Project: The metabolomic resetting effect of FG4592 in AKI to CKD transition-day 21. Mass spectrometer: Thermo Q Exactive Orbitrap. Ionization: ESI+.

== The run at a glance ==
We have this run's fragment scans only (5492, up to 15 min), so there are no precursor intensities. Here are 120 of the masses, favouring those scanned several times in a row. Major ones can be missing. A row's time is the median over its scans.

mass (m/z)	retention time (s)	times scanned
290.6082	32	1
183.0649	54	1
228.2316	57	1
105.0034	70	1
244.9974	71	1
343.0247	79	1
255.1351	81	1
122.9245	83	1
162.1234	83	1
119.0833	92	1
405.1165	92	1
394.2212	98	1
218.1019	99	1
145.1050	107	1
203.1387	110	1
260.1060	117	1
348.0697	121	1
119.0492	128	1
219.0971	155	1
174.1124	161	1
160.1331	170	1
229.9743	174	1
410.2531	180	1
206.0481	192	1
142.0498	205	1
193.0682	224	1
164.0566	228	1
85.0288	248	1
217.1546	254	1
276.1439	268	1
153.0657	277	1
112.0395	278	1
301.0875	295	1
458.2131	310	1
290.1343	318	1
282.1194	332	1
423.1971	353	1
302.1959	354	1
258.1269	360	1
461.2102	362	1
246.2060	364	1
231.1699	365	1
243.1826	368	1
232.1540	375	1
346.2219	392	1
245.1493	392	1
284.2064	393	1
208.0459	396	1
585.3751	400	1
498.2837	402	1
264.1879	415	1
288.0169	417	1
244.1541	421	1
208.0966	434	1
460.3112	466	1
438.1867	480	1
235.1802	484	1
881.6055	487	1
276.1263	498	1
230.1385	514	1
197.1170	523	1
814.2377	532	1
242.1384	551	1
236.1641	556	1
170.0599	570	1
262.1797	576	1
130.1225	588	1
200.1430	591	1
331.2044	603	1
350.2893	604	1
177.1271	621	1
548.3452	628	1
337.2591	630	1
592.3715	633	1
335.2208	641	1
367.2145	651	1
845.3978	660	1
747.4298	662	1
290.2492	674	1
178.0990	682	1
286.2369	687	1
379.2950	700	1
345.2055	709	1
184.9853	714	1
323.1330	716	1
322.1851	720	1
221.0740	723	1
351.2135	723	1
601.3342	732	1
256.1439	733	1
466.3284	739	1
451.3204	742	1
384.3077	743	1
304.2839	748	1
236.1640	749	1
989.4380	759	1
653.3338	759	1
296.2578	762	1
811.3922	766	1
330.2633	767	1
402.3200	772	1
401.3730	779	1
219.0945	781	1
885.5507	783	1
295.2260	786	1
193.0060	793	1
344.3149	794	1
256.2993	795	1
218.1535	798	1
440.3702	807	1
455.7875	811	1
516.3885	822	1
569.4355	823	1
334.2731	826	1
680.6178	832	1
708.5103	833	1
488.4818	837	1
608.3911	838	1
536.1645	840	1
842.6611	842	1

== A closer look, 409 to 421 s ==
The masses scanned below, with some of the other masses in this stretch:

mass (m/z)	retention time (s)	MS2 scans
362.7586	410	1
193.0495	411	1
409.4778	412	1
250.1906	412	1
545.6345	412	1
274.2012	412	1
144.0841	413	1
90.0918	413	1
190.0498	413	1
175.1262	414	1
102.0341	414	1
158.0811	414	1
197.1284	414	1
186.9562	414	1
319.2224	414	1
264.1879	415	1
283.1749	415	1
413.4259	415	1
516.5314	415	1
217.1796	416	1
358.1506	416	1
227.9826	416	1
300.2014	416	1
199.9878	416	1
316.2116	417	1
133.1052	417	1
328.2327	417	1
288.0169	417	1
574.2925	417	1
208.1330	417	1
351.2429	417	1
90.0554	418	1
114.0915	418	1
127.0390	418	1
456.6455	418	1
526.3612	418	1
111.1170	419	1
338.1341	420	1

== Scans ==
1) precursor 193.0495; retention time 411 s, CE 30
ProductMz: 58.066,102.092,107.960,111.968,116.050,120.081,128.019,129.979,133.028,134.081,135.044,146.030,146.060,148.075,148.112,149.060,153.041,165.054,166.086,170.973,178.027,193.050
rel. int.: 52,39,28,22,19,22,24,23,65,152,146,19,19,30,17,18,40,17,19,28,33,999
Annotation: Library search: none. Formula: undetermined. Precursor loses C2H4O2 to 133.028. Fragments with one fitting formula: 116.050 C8H6N+. The spectrum may be mixed.

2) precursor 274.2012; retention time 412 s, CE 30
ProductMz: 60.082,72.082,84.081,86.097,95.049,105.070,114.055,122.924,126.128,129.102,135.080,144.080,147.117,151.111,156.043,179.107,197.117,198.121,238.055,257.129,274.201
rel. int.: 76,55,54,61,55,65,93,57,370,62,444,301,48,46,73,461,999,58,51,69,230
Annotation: Tentative composition C14H28NO4+.
Fragment ions: m/z 60.082 C3H10N+ | m/z 72.082 C4H10N+ | m/z 84.081 C5H10N+ | m/z 86.097 C5H12N+ | m/z 95.049 C6H7O+ | m/z 105.070 C8H9+ | m/z 114.055 C5H8NO2+ | m/z 126.128 C8H16N+ | m/z 135.080 C9H11O+ | m/z 144.080 C10H10N+ | m/z 147.117 C11H15+ | m/z 179.107 C11H15O2+ | m/z 197.117 C11H17O3+ | m/z 274.201 C14H28NO4+ (precursor)

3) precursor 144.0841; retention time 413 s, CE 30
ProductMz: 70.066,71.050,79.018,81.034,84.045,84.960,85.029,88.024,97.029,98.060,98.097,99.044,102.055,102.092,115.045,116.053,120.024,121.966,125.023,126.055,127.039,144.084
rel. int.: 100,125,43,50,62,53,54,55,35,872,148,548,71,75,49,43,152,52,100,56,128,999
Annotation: Tentative composition C7H14NS+. The call may need more than this one scan. The spectrum may be mixed.

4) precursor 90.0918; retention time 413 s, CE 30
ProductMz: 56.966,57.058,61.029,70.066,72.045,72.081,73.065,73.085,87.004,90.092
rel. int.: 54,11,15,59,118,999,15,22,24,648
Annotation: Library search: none. Formula: undetermined. Precursor loses H2O to 72.081. Fragments with one fitting formula: 72.081 C4H10N+. The spectrum may be mixed.

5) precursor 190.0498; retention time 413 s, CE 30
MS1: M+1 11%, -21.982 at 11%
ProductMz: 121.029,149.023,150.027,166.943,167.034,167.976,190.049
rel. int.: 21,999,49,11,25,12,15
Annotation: Tentative composition C10H8NO3+.
Fragment ions: m/z 149.023 C8H5O3+ loss of C2H3N | m/z 190.049 C10H8NO3+ (precursor)

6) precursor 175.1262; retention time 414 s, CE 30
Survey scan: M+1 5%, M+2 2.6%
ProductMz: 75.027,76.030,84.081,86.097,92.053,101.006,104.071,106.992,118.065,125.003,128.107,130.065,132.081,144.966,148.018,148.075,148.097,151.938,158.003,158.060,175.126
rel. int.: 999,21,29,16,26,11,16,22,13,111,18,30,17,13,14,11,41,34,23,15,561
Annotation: Likely formula C8H18N2S ([M+H]+, ion C8H19N2S+).
Fragment ions: m/z 75.027 C3H7S+ | m/z 175.126 C8H19N2S+ (precursor)
Structure candidates for C8H18N2S [M+H]+, most likely first: N-(2-methylsulfanylethyl)piperidin-4-amine, CSCCNC1CCNCC1 39% | none of these 61%

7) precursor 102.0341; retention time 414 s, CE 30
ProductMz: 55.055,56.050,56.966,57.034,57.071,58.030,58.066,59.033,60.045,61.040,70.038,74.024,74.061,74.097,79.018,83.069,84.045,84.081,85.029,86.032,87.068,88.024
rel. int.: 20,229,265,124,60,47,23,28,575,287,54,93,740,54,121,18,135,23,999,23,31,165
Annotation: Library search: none. Formula: undetermined. The spectrum may be mixed.

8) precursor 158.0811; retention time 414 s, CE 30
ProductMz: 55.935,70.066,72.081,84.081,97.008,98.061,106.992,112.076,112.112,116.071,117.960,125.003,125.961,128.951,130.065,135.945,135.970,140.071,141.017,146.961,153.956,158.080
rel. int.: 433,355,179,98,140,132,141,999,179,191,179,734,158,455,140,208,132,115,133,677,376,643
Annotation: Likely N-acetylproline, CC(=O)N1CCCC1C(=O)O (C7H11NO3, [M+H]+). The spectrum may be mixed.

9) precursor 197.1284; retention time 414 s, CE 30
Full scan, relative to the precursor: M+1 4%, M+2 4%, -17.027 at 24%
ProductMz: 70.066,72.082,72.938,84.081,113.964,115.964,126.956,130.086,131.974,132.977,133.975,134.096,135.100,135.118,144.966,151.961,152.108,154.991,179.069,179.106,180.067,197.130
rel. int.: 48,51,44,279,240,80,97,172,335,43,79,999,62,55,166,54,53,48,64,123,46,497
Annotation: Likely formula C10H13NO2 ([M+NH4]+, ion C10H17N2O2+).
Fragment ions: m/z 70.066 C4H8N+ | m/z 72.082 C4H10N+ | m/z 84.081 C5H10N+ | m/z 130.086 C6H12NO2+ loss of C4H5N | m/z 134.096 C9H12N+ loss of CH5NO2 | m/z 152.108 C9H14NO+ loss of CH3NO | m/z 197.130 C10H17N2O2+ (precursor)

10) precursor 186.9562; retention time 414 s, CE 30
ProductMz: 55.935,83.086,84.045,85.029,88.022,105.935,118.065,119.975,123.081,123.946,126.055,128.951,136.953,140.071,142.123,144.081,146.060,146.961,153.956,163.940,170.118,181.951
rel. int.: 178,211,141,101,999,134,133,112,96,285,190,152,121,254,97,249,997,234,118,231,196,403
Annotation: Reads as iron adduct ion (FeC4H5NO4+). The spectrum may be mixed.

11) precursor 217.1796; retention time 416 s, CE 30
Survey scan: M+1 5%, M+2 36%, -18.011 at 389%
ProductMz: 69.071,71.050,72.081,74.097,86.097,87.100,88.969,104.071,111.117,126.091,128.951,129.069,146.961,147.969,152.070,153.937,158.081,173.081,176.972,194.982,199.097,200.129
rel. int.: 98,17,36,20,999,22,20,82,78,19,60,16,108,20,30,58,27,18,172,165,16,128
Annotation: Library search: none. Formula: undetermined. Fragments with one fitting formula: 111.117 C8H15+, 69.071 C5H9+.

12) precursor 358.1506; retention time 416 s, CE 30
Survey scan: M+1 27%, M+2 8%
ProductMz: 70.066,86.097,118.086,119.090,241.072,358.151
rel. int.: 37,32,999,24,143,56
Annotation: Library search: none. Formula: undetermined. Fragments with one fitting formula: 118.086 C5H12NO2+.

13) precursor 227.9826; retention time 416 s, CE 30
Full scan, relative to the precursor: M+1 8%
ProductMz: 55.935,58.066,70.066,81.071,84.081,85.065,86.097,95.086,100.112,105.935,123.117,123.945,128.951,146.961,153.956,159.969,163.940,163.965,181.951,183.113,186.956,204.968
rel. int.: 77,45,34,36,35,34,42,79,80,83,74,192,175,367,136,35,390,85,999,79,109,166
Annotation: Likely inorganic or metal-containing ion.

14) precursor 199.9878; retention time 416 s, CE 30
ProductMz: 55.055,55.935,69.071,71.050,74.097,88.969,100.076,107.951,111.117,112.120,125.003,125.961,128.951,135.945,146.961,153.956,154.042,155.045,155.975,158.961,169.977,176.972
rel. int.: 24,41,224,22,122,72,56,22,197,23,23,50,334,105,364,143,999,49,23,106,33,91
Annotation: Reads as iron adduct ion (FeC5H8N2O3+). The spectrum may be mixed.

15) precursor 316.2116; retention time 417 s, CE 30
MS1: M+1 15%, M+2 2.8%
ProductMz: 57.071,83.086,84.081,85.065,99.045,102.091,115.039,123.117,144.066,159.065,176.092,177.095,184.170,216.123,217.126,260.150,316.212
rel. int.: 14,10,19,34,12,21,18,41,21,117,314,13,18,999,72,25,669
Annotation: [M+H]+ of C16H29NO5; best candidate, uncertain: COC(=O)CCC(=O)OCCN1C(C)(C)CC(O)CC1(C)C.
Fragment ions: m/z 123.117 C9H15+ | m/z 159.065 C7H11O4+ | m/z 176.092 C7H14NO4+ | m/z 216.123 C10H18NO4+ | m/z 316.212 C16H30NO5+ (precursor)
Structure candidates for C16H29NO5 [M+H]+, most likely first: COC(=O)CCC(=O)OCCN1C(C)(C)CC(O)CC1(C)C 66% | C=C(CC(=O)OC)OOCCN1C(C)(C)CC(O)CC1(C)C 6% | COC(=O)CCC(=O)OCCN1C(C)(C)CCC(O)C1(C)C 3% | none of these 25%

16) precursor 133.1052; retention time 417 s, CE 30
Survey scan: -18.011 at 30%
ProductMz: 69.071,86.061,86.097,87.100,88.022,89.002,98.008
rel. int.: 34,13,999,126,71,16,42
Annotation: Likely formula C6H13NO2 ([M+H]+, ion C6H14NO2+). The selected precursor is its M+1 isotope peak.

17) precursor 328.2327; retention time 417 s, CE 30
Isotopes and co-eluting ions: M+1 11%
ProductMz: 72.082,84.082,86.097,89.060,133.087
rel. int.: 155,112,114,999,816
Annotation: [M+NH4]+ of C14H30O7; best candidate, uncertain: CCOCCOCCOCCOCCOCCOCCO. A better scan would help confirm this.
Fragment ions: m/z 89.060 C4H9O2+ | m/z 133.087 C6H13O3+
Structure candidates for C14H30O7 [M+NH4]+, most likely first: CCOCCOCCOCCOCCOCCOCCO 57% | none of these 43%

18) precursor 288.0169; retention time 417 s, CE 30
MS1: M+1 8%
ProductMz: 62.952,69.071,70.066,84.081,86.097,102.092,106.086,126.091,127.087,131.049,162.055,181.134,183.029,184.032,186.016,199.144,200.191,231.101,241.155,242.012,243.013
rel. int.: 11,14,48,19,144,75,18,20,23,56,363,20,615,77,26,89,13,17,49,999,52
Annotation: Likely formula C10H9NO7S ([M+H]+, ion C10H10NO7S+).
Fragment ions: m/z 131.049 C9H7O+ | m/z 162.055 C9H8NO2+ | m/z 183.029 C8H7O5+ | m/z 242.012 C9H8NO5S+ loss of CH2O2
Structure candidates for C10H9NO7S [M+H]+, most likely first: O=C(O)CC1C(=O)Nc2ccc(OS(=O)(=O)O)cc21 (in silico) 14% | none of these 86%

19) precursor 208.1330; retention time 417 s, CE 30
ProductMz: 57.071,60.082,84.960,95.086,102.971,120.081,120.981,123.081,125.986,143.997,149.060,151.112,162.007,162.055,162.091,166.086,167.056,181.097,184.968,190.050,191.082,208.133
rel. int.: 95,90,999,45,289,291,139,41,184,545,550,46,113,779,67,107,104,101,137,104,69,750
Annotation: Tentative composition C12H18NO2+. Some main peaks are unassigned, so the spectrum may be mixed. The spectrum may be mixed.

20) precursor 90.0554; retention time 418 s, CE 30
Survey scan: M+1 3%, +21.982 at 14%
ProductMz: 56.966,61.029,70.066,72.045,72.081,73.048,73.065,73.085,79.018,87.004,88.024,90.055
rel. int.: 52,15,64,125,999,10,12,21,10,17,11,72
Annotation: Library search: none. Formula: undetermined. Precursor loses H2O to 72.045. Fragments with one fitting formula: 72.045 C3H6NO+.

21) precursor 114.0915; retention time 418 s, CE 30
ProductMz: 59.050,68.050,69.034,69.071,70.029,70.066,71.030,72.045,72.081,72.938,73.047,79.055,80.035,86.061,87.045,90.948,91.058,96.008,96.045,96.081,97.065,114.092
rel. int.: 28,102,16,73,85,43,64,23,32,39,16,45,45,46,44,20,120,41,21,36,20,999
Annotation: Ion formula C6H12NO+; adduct and structure open. May be an in-source fragment. The spectrum may be mixed.
Fragment ions: m/z 59.050 C3H7O+ loss of C3H5N | m/z 68.050 C4H6N+ loss of C2H6O | m/z 69.034 C4H5O+ loss of C2H7N | m/z 69.071 C5H9+ loss of CH3NO | m/z 70.029 C3H4NO+ loss of C3H8 | m/z 70.066 C4H8N+ loss of C2H4O | m/z 72.045 C3H6NO+ loss of C3H6 | m/z 72.081 C4H10N+ loss of C2H2O | m/z 79.055 C6H7+ loss of H2O + NH3 | m/z 86.061 C4H8NO+ loss of C2H4 | m/z 96.081 C6H10N+ loss of H2O | m/z 97.065 C6H9O+ loss of NH3 | m/z 114.092 C6H12NO+ (precursor)

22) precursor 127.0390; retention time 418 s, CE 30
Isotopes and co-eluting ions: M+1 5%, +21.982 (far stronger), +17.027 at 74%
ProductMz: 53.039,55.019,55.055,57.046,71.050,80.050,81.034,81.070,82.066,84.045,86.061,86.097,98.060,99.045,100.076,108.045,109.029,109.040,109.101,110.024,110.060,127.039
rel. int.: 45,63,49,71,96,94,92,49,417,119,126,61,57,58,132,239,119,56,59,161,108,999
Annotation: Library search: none. Formula: undetermined. Precursor loses H2O to 109.029, CO to 99.045, CH2O2 to 81.034, C2H2O3 to 53.039. Fragments with one fitting formula: 109.029 C6H5O2+, 99.045 C5H7O2+, 81.034 C5H5O+, 71.050 C4H7O+.

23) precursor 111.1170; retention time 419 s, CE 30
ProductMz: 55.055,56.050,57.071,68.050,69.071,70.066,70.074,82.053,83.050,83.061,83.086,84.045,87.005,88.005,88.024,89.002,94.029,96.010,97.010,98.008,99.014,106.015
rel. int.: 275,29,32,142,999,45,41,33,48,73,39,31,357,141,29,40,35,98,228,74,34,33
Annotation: Tentative composition C8H15+. May be an in-source fragment. The spectrum may be mixed.
Fragment ions: m/z 55.055 C4H7+ loss of C4H8 | m/z 69.071 C5H9+ loss of C3H6

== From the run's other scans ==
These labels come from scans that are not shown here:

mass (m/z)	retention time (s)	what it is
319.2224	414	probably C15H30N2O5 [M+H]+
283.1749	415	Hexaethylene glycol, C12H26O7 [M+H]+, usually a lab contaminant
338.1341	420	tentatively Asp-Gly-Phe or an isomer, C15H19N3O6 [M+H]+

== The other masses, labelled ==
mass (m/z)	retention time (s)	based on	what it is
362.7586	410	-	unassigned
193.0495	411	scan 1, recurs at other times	unassigned (perhaps background, or a peak's tail)
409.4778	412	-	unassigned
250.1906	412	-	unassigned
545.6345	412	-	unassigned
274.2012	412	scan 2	tentatively C14H28NO4+
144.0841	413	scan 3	tentatively C7H14NS+ (the spectrum may be mixed)
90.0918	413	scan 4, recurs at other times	unassigned (perhaps background, or a peak's tail)
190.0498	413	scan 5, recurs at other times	tentatively C10H8NO3+ (perhaps background, or a peak's tail)
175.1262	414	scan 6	probably C8H18N2S [M+H]+
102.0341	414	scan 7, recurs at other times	unassigned (perhaps background, or a peak's tail)
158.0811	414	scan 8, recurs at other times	likely N-acetylproline, C7H11NO3 [M+H]+ (the spectrum may be mixed) (perhaps background, or a peak's tail)
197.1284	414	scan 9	probably C10H13NO2 [M+NH4]+
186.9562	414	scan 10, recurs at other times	probably an iron adduct ion (perhaps background, or a peak's tail)
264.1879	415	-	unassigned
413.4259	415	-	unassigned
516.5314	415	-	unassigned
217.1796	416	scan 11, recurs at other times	unassigned (perhaps background, or a peak's tail)
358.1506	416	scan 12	unassigned
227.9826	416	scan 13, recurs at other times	probably an inorganic or metal-containing ion (perhaps background, or a peak's tail)
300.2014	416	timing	probably [M+NH4]+ of the molecule that gives 283.1749 (Hexaethylene glycol), usually a lab contaminant
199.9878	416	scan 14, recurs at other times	probably an iron adduct ion (perhaps background, or a peak's tail)
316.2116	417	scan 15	tentatively COC(=O)CCC(=O)OCCN1C(C)(C)CC(O)CC1(C)C, C16H29NO5 [M+H]+, usually a lab contaminant
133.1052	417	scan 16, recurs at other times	perhaps an isotope peak of C6H14NO2+ (perhaps background, or a peak's tail)
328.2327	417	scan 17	tentatively CCOCCOCCOCCOCCOCCOCCO, C14H30O7 [M+NH4]+, usually a lab contaminant
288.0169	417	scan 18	probably C10H9NO7S [M+H]+
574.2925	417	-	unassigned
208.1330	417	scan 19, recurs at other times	tentatively C12H18NO2+ (the spectrum may be mixed) (perhaps background, or a peak's tail)
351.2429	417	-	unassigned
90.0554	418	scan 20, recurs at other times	unassigned (perhaps background, or a peak's tail)
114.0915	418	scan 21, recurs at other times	C6H12NO+ (the spectrum may be mixed) (perhaps background, or a peak's tail)
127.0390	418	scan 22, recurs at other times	unassigned (perhaps background, or a peak's tail)
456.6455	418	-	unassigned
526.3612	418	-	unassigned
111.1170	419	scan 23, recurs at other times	tentatively C8H15+ (the spectrum may be mixed) (perhaps background, or a peak's tail)

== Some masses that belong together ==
- At 415 s, 2 masses probably come from one molecule, Hexaethylene glycol (C12H26O7), usually a lab contaminant: 283.1749 [M+H]+ and 300.2014 [M+NH4]+.